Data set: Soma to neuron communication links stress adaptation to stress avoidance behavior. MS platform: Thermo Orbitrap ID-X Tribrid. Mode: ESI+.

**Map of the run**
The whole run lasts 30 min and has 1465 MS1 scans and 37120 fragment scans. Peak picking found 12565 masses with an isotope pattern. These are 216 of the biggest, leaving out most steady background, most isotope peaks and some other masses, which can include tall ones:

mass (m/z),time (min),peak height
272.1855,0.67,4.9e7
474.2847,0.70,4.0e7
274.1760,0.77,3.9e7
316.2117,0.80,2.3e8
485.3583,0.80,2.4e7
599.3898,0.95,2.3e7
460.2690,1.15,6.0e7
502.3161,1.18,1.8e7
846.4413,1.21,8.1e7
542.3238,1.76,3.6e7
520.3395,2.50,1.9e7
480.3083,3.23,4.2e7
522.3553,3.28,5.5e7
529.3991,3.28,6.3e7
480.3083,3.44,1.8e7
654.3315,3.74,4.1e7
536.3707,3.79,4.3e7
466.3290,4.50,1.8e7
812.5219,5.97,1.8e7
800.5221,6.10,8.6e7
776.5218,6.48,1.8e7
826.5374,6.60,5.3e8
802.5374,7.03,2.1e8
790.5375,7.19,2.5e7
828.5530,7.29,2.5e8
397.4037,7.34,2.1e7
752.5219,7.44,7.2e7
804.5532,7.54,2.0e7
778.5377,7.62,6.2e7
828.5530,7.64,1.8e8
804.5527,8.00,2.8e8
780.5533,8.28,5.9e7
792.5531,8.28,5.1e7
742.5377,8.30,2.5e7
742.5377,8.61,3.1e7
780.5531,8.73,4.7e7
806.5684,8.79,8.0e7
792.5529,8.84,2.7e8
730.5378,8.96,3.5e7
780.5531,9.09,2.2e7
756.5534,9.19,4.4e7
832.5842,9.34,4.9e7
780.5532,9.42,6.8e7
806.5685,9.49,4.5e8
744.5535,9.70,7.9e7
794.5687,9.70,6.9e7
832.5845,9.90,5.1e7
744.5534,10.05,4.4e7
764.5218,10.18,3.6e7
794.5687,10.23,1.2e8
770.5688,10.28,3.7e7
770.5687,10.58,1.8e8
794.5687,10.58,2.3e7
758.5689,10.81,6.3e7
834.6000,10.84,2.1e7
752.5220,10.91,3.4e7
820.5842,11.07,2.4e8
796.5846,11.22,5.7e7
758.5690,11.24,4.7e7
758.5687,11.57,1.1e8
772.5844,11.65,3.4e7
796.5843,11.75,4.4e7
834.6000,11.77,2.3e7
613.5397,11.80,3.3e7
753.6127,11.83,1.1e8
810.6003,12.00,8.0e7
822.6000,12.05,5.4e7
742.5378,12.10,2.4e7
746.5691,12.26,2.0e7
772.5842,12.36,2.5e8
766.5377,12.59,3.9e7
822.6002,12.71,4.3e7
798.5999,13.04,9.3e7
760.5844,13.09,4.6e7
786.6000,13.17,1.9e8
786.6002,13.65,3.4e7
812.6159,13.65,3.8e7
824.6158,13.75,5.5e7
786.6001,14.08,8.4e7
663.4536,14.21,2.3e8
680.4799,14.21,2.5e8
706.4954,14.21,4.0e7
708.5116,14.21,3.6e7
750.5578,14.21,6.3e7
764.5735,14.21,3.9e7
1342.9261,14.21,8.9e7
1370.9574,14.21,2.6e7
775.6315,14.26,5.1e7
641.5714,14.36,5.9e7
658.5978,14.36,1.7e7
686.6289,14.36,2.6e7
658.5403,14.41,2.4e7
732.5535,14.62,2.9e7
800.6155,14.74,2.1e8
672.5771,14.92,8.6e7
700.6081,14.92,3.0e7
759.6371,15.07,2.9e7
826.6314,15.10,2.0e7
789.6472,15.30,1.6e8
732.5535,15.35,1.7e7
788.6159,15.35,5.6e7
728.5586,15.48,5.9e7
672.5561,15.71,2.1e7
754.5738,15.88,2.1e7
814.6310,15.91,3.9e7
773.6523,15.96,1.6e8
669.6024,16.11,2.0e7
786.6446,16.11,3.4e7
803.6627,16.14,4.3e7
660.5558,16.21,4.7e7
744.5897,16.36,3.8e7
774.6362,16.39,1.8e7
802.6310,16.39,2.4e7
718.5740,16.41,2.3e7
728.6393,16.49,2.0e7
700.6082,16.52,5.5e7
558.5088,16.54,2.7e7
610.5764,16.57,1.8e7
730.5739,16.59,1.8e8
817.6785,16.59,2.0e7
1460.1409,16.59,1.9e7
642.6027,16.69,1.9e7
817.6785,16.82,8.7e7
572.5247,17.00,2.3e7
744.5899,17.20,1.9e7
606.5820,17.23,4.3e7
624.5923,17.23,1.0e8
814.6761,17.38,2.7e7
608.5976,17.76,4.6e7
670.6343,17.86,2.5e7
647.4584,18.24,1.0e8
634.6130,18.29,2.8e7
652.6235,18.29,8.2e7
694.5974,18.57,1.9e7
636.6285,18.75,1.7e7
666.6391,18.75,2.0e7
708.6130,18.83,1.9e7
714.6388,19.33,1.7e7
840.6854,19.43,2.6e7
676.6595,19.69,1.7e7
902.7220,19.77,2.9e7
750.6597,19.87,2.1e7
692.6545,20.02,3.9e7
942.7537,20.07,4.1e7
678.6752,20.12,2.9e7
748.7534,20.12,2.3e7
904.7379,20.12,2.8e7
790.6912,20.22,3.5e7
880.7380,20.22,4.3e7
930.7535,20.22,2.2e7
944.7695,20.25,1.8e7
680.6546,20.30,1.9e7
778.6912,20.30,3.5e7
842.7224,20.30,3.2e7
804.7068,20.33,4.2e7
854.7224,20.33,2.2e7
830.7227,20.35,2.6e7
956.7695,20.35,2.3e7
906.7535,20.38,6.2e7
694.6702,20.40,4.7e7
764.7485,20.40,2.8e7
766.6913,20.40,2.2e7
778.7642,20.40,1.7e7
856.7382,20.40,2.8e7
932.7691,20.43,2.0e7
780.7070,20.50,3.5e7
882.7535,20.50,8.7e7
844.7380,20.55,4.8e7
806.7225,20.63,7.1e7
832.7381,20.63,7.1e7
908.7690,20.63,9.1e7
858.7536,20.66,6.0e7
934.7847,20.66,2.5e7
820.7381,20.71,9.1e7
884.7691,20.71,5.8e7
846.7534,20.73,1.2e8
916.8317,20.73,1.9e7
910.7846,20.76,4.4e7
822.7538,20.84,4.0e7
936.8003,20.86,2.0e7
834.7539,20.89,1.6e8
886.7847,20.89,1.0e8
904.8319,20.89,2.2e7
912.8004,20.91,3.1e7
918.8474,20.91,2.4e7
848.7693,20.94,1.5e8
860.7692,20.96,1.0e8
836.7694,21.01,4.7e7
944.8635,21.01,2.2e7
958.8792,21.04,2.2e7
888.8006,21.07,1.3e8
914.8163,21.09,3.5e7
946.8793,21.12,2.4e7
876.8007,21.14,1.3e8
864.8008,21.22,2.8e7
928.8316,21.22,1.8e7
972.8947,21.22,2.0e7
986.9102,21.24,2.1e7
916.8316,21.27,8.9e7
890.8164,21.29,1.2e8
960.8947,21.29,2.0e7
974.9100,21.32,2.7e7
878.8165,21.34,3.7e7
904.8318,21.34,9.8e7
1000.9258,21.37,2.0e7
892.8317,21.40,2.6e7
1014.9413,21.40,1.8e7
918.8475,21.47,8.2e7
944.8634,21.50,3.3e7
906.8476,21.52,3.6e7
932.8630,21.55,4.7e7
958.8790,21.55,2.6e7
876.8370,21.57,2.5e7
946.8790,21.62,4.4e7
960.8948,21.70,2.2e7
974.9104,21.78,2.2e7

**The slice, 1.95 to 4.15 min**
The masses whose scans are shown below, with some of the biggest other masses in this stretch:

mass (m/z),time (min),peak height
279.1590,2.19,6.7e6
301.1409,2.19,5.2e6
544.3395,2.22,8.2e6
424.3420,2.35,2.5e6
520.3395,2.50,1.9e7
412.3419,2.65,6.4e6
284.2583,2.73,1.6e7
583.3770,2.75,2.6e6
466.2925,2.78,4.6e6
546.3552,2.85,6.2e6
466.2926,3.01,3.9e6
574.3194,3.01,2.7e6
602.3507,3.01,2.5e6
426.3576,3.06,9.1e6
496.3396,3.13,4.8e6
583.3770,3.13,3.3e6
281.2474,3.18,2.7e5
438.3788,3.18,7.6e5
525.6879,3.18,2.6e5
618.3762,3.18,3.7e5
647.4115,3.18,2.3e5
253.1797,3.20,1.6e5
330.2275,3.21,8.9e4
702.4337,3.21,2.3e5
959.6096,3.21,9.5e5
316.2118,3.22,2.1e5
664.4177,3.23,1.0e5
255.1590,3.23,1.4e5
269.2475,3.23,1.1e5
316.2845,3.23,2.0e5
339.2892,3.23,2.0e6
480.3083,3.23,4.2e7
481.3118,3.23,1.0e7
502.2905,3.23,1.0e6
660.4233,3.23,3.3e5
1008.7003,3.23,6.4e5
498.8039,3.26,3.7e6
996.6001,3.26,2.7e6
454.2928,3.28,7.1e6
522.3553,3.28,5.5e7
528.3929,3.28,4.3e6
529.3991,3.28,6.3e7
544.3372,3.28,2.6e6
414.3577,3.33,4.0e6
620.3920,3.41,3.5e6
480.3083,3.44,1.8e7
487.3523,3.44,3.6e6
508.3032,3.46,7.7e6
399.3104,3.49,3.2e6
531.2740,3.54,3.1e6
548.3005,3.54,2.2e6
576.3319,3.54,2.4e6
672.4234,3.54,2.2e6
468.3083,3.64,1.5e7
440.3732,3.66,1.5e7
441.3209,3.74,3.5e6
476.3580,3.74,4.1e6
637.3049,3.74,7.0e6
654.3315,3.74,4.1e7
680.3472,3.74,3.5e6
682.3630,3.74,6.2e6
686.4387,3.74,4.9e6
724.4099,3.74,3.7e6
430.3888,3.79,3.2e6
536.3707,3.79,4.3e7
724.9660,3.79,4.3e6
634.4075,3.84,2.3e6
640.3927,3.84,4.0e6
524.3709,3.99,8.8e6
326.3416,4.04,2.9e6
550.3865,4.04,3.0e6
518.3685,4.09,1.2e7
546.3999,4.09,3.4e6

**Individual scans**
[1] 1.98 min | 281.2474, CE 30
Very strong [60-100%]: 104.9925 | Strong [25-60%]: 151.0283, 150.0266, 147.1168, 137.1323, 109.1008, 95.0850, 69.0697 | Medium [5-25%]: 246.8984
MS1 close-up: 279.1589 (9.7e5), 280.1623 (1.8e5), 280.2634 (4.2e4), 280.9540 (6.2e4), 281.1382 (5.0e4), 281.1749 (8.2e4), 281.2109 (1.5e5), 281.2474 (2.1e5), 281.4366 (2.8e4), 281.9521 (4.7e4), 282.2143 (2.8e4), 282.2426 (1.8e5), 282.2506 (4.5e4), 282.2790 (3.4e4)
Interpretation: Likely formula C18H32O2 ([M+H]+, ion C18H33O2+). Much of the strong signal is not assigned to this ion. The spectrum may be mixed.

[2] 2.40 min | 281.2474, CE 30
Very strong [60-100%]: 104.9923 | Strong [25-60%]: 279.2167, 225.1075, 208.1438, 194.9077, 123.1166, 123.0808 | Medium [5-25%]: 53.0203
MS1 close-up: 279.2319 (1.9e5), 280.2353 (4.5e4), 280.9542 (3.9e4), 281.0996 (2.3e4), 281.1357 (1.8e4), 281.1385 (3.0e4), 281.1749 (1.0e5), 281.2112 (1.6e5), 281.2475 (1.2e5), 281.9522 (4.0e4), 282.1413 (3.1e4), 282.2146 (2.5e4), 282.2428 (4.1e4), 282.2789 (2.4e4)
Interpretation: Ion formula probably C18H33O2+. This scan alone may not settle the call. Much of the strong signal is not assigned to this ion. The spectrum may be mixed.

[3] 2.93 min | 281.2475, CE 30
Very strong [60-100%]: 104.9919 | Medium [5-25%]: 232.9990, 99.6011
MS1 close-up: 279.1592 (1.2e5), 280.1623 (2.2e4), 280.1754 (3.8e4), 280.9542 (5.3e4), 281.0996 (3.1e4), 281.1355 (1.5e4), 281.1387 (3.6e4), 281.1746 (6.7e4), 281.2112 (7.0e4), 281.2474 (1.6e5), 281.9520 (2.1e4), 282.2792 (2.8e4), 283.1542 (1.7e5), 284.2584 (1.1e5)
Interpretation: Ion formula probably C18H33O2+. This scan alone may not settle the call. Much of the strong signal is not assigned to this ion. The spectrum may be mixed.

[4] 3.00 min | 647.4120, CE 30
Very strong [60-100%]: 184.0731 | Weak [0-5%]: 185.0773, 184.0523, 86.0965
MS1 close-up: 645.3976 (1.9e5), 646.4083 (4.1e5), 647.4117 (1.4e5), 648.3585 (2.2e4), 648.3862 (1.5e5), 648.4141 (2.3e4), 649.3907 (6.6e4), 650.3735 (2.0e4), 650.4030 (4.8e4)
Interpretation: Ion formula probably C33H61NO9P+.

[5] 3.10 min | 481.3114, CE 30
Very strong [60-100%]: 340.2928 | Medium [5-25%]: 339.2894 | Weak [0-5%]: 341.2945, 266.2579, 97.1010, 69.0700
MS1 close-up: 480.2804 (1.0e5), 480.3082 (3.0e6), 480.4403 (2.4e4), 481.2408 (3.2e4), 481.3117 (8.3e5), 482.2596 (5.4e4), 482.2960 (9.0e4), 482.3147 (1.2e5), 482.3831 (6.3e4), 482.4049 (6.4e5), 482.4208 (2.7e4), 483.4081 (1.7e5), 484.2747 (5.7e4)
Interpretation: Composition C23H47NO7P+; not identified further. The selected precursor is its M+1 isotope peak.

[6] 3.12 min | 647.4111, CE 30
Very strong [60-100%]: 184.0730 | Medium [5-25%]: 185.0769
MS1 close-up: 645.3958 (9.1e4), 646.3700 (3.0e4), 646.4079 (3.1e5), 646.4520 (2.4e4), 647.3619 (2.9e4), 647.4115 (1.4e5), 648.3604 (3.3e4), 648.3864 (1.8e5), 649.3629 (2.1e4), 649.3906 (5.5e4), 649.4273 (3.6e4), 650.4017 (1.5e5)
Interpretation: Ion formula probably C33H61NO9P+.

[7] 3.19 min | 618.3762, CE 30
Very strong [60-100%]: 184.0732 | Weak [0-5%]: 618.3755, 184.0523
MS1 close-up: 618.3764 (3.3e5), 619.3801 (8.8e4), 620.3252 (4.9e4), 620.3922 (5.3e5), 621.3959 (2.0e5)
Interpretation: Ion formula probably C31H57NO9P+.
Assigned peaks: m/z 618.3755 precursor; m/z 184.0732 C5H15NO4P+

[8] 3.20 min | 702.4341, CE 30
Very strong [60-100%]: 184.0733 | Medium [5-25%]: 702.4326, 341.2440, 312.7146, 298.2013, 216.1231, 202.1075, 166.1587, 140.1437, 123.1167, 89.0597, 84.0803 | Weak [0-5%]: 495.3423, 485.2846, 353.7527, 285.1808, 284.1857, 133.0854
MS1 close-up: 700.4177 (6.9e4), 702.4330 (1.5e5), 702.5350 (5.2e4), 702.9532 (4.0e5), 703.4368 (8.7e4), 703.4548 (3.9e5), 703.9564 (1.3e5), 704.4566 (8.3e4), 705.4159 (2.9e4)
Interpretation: Ion formula probably C36H65NO10P+. Confidence 0.55. The spectrum may be mixed.
Assigned peaks: m/z 702.4326 precursor; m/z 495.3423 C25H52O7P+; m/z 341.2440 C16H38O5P+; m/z 298.2013 C16H28NO4+; m/z 284.1857 C15H26NO4+; m/z 216.1231 C10H18NO4+; m/z 202.1075 C9H16NO4+; m/z 184.0733 C5H15NO4P+; m/z 166.1587 C11H20N+; m/z 140.1437 C9H18N+; m/z 123.1167 C9H15+; m/z 84.0803 C5H10N+

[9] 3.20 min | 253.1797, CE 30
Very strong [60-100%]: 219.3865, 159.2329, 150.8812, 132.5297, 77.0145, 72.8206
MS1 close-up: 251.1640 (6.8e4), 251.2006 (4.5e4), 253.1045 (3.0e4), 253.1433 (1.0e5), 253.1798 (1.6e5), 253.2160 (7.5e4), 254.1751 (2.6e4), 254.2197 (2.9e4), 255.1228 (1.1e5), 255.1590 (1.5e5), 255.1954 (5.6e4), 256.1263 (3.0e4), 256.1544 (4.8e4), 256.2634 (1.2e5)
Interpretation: Composition C15H25O3+; not identified further. This scan alone may not settle the call. Much of the strong signal is not assigned to this ion. The spectrum may be mixed.

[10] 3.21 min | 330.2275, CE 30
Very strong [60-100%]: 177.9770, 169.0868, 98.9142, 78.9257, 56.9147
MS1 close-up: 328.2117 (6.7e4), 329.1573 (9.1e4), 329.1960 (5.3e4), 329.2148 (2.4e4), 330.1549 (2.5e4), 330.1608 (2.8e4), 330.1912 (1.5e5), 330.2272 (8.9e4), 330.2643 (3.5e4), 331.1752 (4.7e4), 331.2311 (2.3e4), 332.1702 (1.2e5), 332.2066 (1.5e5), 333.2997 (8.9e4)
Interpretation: Ion formula probably C17H32NO5+. This scan alone may not settle the call. Much of the strong signal is not assigned to this ion. The spectrum may be mixed.

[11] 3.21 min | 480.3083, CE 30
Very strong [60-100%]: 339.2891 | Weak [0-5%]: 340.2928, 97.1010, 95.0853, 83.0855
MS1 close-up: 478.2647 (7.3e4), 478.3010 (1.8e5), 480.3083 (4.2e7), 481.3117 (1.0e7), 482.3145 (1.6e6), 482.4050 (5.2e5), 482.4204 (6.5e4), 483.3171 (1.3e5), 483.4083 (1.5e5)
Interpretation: [M+H]+ of LPE 18:1, C23H46NO7P (rule-based lipid annotation).
Assigned peaks: m/z 339.2891 C21H39O3+

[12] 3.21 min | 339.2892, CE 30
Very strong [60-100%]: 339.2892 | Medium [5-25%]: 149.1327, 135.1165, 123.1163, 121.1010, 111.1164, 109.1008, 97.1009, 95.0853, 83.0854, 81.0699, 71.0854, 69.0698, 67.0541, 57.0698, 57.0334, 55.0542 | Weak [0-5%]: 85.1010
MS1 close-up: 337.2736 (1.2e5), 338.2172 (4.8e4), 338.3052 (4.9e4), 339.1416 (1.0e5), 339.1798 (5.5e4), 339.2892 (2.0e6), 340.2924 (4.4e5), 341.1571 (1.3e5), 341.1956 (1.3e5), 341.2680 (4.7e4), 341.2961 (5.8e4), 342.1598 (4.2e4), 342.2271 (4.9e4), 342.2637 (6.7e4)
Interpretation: Elutes with scan 11, which has this ion among its fragments, so it may be a piece formed before the scan. Going by this scan only: Composition C21H39O3+; not identified further. Confidence 1.00. Class: Glycerolipids. Possibly formed in the source.
Assigned peaks: m/z 339.2892 precursor; m/z 149.1327 C11H17+; m/z 135.1165 C10H15+; m/z 123.1163 C9H15+; m/z 121.1010 C9H13+; m/z 111.1164 C8H15+; m/z 109.1008 C8H13+; m/z 97.1009 C7H13+; m/z 95.0853 C7H11+; m/z 85.1010 C6H13+; m/z 83.0854 C6H11+; m/z 81.0699 C6H9+; m/z 71.0854 C5H11+; m/z 69.0698 C5H9+; m/z 67.0541 C5H7+; m/z 57.0698 C4H9+; m/z 57.0334 C3H5O+; m/z 55.0542 C4H7+

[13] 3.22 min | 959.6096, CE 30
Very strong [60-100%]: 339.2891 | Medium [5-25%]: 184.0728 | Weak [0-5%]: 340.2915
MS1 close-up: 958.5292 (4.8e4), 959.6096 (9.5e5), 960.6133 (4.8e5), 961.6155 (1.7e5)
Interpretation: Elutes with scan 11, and the two masses fit one molecule, C23H46NO7P, as [M+H]+ there and [2M+H]+ here. So this ion is probably C46H93N2O14P2+.
Assigned peaks: m/z 339.2891 C21H39O3+; m/z 184.0728 C5H15NO4P+

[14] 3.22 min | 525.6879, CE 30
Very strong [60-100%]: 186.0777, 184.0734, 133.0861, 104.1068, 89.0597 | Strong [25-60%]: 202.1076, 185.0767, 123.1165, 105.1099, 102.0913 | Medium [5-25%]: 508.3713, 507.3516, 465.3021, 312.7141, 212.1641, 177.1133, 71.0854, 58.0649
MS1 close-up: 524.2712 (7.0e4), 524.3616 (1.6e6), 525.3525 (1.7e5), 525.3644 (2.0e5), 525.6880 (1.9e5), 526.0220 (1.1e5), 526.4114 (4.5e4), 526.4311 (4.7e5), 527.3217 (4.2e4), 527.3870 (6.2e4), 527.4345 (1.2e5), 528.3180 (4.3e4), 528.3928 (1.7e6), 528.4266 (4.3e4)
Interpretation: By mass alone: 123.1165 C9H15+, 104.1068 C5H14NO+, 102.0913 C5H12NO+, 89.0597 C4H9O2+, 71.0854 C5H11+, 58.0649 C3H8N+. No confident formula. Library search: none. The spectrum may be mixed.

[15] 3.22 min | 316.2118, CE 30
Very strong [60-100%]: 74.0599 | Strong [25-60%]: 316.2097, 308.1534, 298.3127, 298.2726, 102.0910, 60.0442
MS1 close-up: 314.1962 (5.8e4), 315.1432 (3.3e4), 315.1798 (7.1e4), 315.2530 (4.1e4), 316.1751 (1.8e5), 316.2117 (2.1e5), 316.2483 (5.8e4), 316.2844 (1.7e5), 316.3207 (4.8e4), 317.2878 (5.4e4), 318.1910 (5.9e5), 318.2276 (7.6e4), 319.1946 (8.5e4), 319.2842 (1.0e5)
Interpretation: Composition C16H30NO5+; not identified further. This scan alone may not settle the call. Confidence 0.95. The spectrum may be mixed.
Assigned peaks: m/z 316.2097 precursor; m/z 102.0910 C5H12NO+; m/z 74.0599 C3H8NO+; m/z 60.0442 C2H6NO+

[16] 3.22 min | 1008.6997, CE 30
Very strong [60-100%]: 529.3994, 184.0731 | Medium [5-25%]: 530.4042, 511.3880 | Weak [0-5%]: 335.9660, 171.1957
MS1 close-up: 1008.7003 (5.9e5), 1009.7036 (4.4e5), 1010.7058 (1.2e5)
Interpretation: Ion formula probably C48H104N3O14P2+. This ion alone may not settle the call. Much of the strong signal is not assigned to this ion.

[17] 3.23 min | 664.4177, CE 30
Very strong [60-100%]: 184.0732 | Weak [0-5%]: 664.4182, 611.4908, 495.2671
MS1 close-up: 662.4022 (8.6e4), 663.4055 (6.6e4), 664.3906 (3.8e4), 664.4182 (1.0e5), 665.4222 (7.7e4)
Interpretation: Formula candidates: C33H63NO10P+ 0.57. Top candidate: [M+H]+ of C33H62NO10P. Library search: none.

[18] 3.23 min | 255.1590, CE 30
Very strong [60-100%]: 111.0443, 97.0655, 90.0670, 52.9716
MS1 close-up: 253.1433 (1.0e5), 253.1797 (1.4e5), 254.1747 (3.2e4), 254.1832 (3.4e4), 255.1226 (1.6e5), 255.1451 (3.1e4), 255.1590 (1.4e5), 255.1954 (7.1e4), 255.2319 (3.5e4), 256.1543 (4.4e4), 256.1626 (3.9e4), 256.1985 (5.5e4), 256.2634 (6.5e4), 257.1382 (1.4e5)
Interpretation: Ion formula probably C14H23O4+. This scan alone may not settle the call. Confidence 0.89. The spectrum may be mixed.
Assigned peaks: m/z 111.0443 C6H7O2+; m/z 97.0655 C6H9O+

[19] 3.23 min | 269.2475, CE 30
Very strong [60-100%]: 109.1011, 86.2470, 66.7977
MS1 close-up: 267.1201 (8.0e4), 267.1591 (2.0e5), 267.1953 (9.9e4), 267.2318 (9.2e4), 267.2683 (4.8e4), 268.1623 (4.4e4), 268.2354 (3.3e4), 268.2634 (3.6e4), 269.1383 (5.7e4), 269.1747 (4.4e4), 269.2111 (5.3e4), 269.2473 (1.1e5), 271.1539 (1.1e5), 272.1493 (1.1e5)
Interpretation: Composition C17H33O2+; not identified further. This scan alone may not settle the call. Much of the strong signal is not assigned to this ion. The spectrum may be mixed.

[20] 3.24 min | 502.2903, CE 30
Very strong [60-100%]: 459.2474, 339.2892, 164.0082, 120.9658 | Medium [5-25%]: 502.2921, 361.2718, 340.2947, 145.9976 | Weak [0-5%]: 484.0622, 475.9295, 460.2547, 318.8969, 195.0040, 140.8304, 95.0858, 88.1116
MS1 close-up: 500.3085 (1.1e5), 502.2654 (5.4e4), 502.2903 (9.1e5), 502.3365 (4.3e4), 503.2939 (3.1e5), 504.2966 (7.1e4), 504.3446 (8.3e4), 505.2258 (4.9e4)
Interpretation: Appears at about the same time as scan 11, and together they fit one molecule, C23H46NO7P, as [M+H]+ there and [M+Na]+ here. That would make the ion C23H46NNaO7P+.
Assigned peaks: m/z 502.2921 precursor; m/z 459.2474 C21H41NaO7P+ loss of C2H5N; m/z 339.2892 C21H39O3+; m/z 164.0082 C2H8NNaO4P+; m/z 145.9976 C2H6NNaO3P+; m/z 88.1116 C5H14N+

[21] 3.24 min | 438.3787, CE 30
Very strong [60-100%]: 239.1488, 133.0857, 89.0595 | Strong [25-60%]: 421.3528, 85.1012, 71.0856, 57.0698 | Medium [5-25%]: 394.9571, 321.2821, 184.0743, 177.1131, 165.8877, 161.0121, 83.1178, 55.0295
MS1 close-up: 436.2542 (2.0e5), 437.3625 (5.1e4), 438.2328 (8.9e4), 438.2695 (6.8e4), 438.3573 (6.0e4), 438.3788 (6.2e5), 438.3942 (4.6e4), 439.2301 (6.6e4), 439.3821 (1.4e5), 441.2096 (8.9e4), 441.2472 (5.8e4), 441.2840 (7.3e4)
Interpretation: Likely formula C23H48O6 ([M+NH4]+, ion C23H52NO6+). Confidence 0.96. Class: Organooxygen compounds.
Assigned peaks: m/z 239.1488 C10H23O6+; m/z 85.1012 C6H13+; m/z 71.0856 C5H11+; m/z 57.0698 C4H9+

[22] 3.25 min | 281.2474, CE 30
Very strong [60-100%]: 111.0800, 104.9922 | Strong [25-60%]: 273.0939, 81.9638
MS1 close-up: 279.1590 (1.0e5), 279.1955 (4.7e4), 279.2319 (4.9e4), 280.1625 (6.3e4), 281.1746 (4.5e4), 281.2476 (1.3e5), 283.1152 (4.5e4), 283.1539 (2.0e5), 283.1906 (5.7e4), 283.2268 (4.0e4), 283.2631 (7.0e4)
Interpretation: Ion formula probably C18H33O2+. Much of the strong signal is not assigned to this ion.

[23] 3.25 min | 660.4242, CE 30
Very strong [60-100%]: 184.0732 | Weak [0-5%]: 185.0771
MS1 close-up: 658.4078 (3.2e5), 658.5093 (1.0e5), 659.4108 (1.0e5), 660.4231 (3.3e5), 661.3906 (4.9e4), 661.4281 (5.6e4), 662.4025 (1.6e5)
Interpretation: A weak lead: PS 28:1, C34H64NO10P, [M+H-H2O]+. This scan alone may not settle the call. Confidence 0.66.
Assigned peaks: m/z 184.0732 C5H15NO4P+

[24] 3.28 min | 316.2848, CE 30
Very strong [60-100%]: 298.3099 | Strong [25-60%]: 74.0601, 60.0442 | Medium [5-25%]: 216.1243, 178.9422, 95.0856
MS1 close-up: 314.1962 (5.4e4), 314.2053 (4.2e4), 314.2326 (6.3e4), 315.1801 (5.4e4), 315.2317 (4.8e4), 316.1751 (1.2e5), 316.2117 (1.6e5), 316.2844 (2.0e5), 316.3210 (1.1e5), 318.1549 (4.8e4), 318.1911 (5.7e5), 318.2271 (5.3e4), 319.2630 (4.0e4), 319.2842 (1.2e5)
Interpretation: Ion formula probably C18H38NO3+. The spectrum may be mixed.

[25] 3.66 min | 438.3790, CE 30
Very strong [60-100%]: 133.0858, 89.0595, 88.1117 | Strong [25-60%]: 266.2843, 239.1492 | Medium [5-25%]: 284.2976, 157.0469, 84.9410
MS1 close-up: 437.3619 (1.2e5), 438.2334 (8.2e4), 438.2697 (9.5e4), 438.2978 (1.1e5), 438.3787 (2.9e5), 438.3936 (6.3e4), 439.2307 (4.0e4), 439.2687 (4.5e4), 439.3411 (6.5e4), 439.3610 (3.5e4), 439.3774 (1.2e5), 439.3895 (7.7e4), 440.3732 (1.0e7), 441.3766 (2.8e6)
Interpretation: Ion formula probably C23H52NO6+. Confidence 0.63. The spectrum may be mixed.
Assigned peaks: m/z 239.1492 C10H23O6+

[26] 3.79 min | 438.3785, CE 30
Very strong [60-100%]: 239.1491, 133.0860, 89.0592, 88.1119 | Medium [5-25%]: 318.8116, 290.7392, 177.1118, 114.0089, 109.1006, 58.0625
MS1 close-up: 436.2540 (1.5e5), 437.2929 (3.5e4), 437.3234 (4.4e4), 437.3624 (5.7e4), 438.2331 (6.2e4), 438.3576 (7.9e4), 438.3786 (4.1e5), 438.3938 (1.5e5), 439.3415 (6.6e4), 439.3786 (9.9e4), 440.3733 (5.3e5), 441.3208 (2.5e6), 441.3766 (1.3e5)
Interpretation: Ion formula probably C23H52NO6+. Confidence 0.74.
Assigned peaks: m/z 239.1491 C10H23O6+; m/z 109.1006 C8H13+

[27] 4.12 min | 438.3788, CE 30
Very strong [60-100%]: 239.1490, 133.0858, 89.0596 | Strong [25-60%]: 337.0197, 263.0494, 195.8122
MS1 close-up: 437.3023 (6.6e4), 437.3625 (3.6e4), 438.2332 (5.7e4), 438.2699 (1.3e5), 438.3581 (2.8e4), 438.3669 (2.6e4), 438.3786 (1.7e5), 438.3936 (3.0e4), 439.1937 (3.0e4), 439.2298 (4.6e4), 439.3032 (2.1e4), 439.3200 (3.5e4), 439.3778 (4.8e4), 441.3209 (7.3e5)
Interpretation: Likely formula C23H48O6 ([M+NH4]+, ion C23H52NO6+). Confidence 0.90. Class: Organooxygen compounds. The spectrum may be mixed.
Structure candidates for C23H48O6 [M+NH4]+, most likely first: 15% 2-[2-[2-[2-(2-tridecoxyethoxy)ethoxy]ethoxy]ethoxy]ethanol, CCCCCCCCCCCCCOCCOCCOCCOCCOCCO; 5% CCCCCCCCCCCC(C)OCCOCCOCCOCCOCCO (in silico); 80% something else
Assigned peaks: m/z 239.1490 C10H23O6+

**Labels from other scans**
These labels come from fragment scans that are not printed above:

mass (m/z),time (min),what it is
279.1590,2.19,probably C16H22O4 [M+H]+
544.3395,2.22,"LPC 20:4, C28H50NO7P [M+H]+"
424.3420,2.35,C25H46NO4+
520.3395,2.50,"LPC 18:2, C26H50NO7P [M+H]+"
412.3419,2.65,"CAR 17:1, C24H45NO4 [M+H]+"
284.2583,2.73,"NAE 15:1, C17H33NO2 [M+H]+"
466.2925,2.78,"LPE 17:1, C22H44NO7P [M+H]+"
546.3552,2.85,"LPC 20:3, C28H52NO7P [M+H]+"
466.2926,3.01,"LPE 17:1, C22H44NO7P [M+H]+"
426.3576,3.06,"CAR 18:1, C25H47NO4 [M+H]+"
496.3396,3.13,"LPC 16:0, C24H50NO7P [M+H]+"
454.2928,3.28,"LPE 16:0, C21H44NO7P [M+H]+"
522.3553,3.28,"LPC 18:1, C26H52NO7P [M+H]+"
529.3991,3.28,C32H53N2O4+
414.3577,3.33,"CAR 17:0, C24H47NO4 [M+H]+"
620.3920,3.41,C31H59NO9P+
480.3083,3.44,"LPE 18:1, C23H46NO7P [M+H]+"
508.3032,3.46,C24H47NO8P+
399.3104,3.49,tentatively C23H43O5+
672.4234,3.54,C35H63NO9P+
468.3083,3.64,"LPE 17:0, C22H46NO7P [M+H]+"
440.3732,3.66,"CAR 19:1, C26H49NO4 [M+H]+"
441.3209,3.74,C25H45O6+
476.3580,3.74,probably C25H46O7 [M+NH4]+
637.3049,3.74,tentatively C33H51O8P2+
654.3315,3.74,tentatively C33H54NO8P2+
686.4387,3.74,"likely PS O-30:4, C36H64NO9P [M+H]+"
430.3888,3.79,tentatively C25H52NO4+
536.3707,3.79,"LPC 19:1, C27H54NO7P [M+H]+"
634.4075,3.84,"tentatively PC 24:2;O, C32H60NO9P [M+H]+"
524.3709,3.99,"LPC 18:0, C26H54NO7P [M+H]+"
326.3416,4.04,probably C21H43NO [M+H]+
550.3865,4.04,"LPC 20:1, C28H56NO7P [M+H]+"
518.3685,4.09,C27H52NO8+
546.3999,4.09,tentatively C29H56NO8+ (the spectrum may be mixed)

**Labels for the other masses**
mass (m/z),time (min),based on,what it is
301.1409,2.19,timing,probably [M+Na]+ of the molecule that gives 279.1590 (C16H22O4)
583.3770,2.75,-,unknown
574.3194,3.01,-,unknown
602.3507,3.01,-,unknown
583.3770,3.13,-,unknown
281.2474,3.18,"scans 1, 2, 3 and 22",probably C18H32O2 [M+H]+ (the spectrum may be mixed)
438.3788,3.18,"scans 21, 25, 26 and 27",probably C23H48O6 [M+NH4]+
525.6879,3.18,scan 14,unknown
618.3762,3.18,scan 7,tentatively C31H57NO9P+
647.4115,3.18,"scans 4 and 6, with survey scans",probably an isotope peak of 646.4080
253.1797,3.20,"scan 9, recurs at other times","probably C15H25O3+ (the spectrum may be mixed) (perhaps background, or a peak's tail)"
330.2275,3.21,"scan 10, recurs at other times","tentatively C17H32NO5+ (the spectrum may be mixed) (perhaps background, or a peak's tail)"
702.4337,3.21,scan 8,tentatively C36H65NO10P+ (the spectrum may be mixed)
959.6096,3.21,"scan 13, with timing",probably [2M+H]+ of the molecule that gives 480.3083 (LPE 18:1)
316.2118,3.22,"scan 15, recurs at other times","probably C16H30NO5+ (the spectrum may be mixed) (perhaps background, or a peak's tail)"
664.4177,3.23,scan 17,unknown
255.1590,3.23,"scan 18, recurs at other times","tentatively C14H23O4+ (the spectrum may be mixed) (perhaps background, or a peak's tail)"
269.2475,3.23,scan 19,probably C17H33O2+ (the spectrum may be mixed)
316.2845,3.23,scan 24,tentatively C18H38NO3+ (the spectrum may be mixed)
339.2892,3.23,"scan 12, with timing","C21H39O3+, probably an in-source fragment of the molecule that gives 480.3083 (LPE 18:1)"
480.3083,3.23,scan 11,"LPE 18:1, C23H46NO7P [M+H]+"
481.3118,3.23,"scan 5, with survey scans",probably an isotope peak of 480.3083
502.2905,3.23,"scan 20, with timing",probably [M+Na]+ of the molecule that gives 480.3083 (LPE 18:1)
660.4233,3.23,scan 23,"tentatively PS 28:1, C34H64NO10P [M+H-H2O]+"
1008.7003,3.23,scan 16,tentatively C48H104N3O14P2+ (the spectrum may be mixed)
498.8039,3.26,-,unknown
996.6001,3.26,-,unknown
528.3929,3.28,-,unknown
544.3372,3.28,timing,probably [M+Na]+ of the molecule that gives 522.3553 (LPC 18:1)
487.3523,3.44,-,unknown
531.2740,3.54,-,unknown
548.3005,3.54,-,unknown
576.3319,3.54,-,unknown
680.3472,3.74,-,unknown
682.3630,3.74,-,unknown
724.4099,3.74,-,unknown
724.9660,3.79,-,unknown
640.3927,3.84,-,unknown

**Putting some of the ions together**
- At 2.19 min, 2 masses probably come from one molecule, C16H22O4: 279.1590 [M+H]+ and 301.1409 [M+Na]+.
- At 3.23 min, 4 masses probably come from one molecule, LPE 18:1 (C23H46NO7P): 480.3083 [M+H]+, 502.2905 [M+Na]+, 959.6096 [2M+H]+ and 339.2892 fragment.
- At 3.28 min, 2 masses probably come from one molecule, LPC 18:1 (C26H52NO7P): 522.3553 [M+H]+ and 544.3372 [M+Na]+.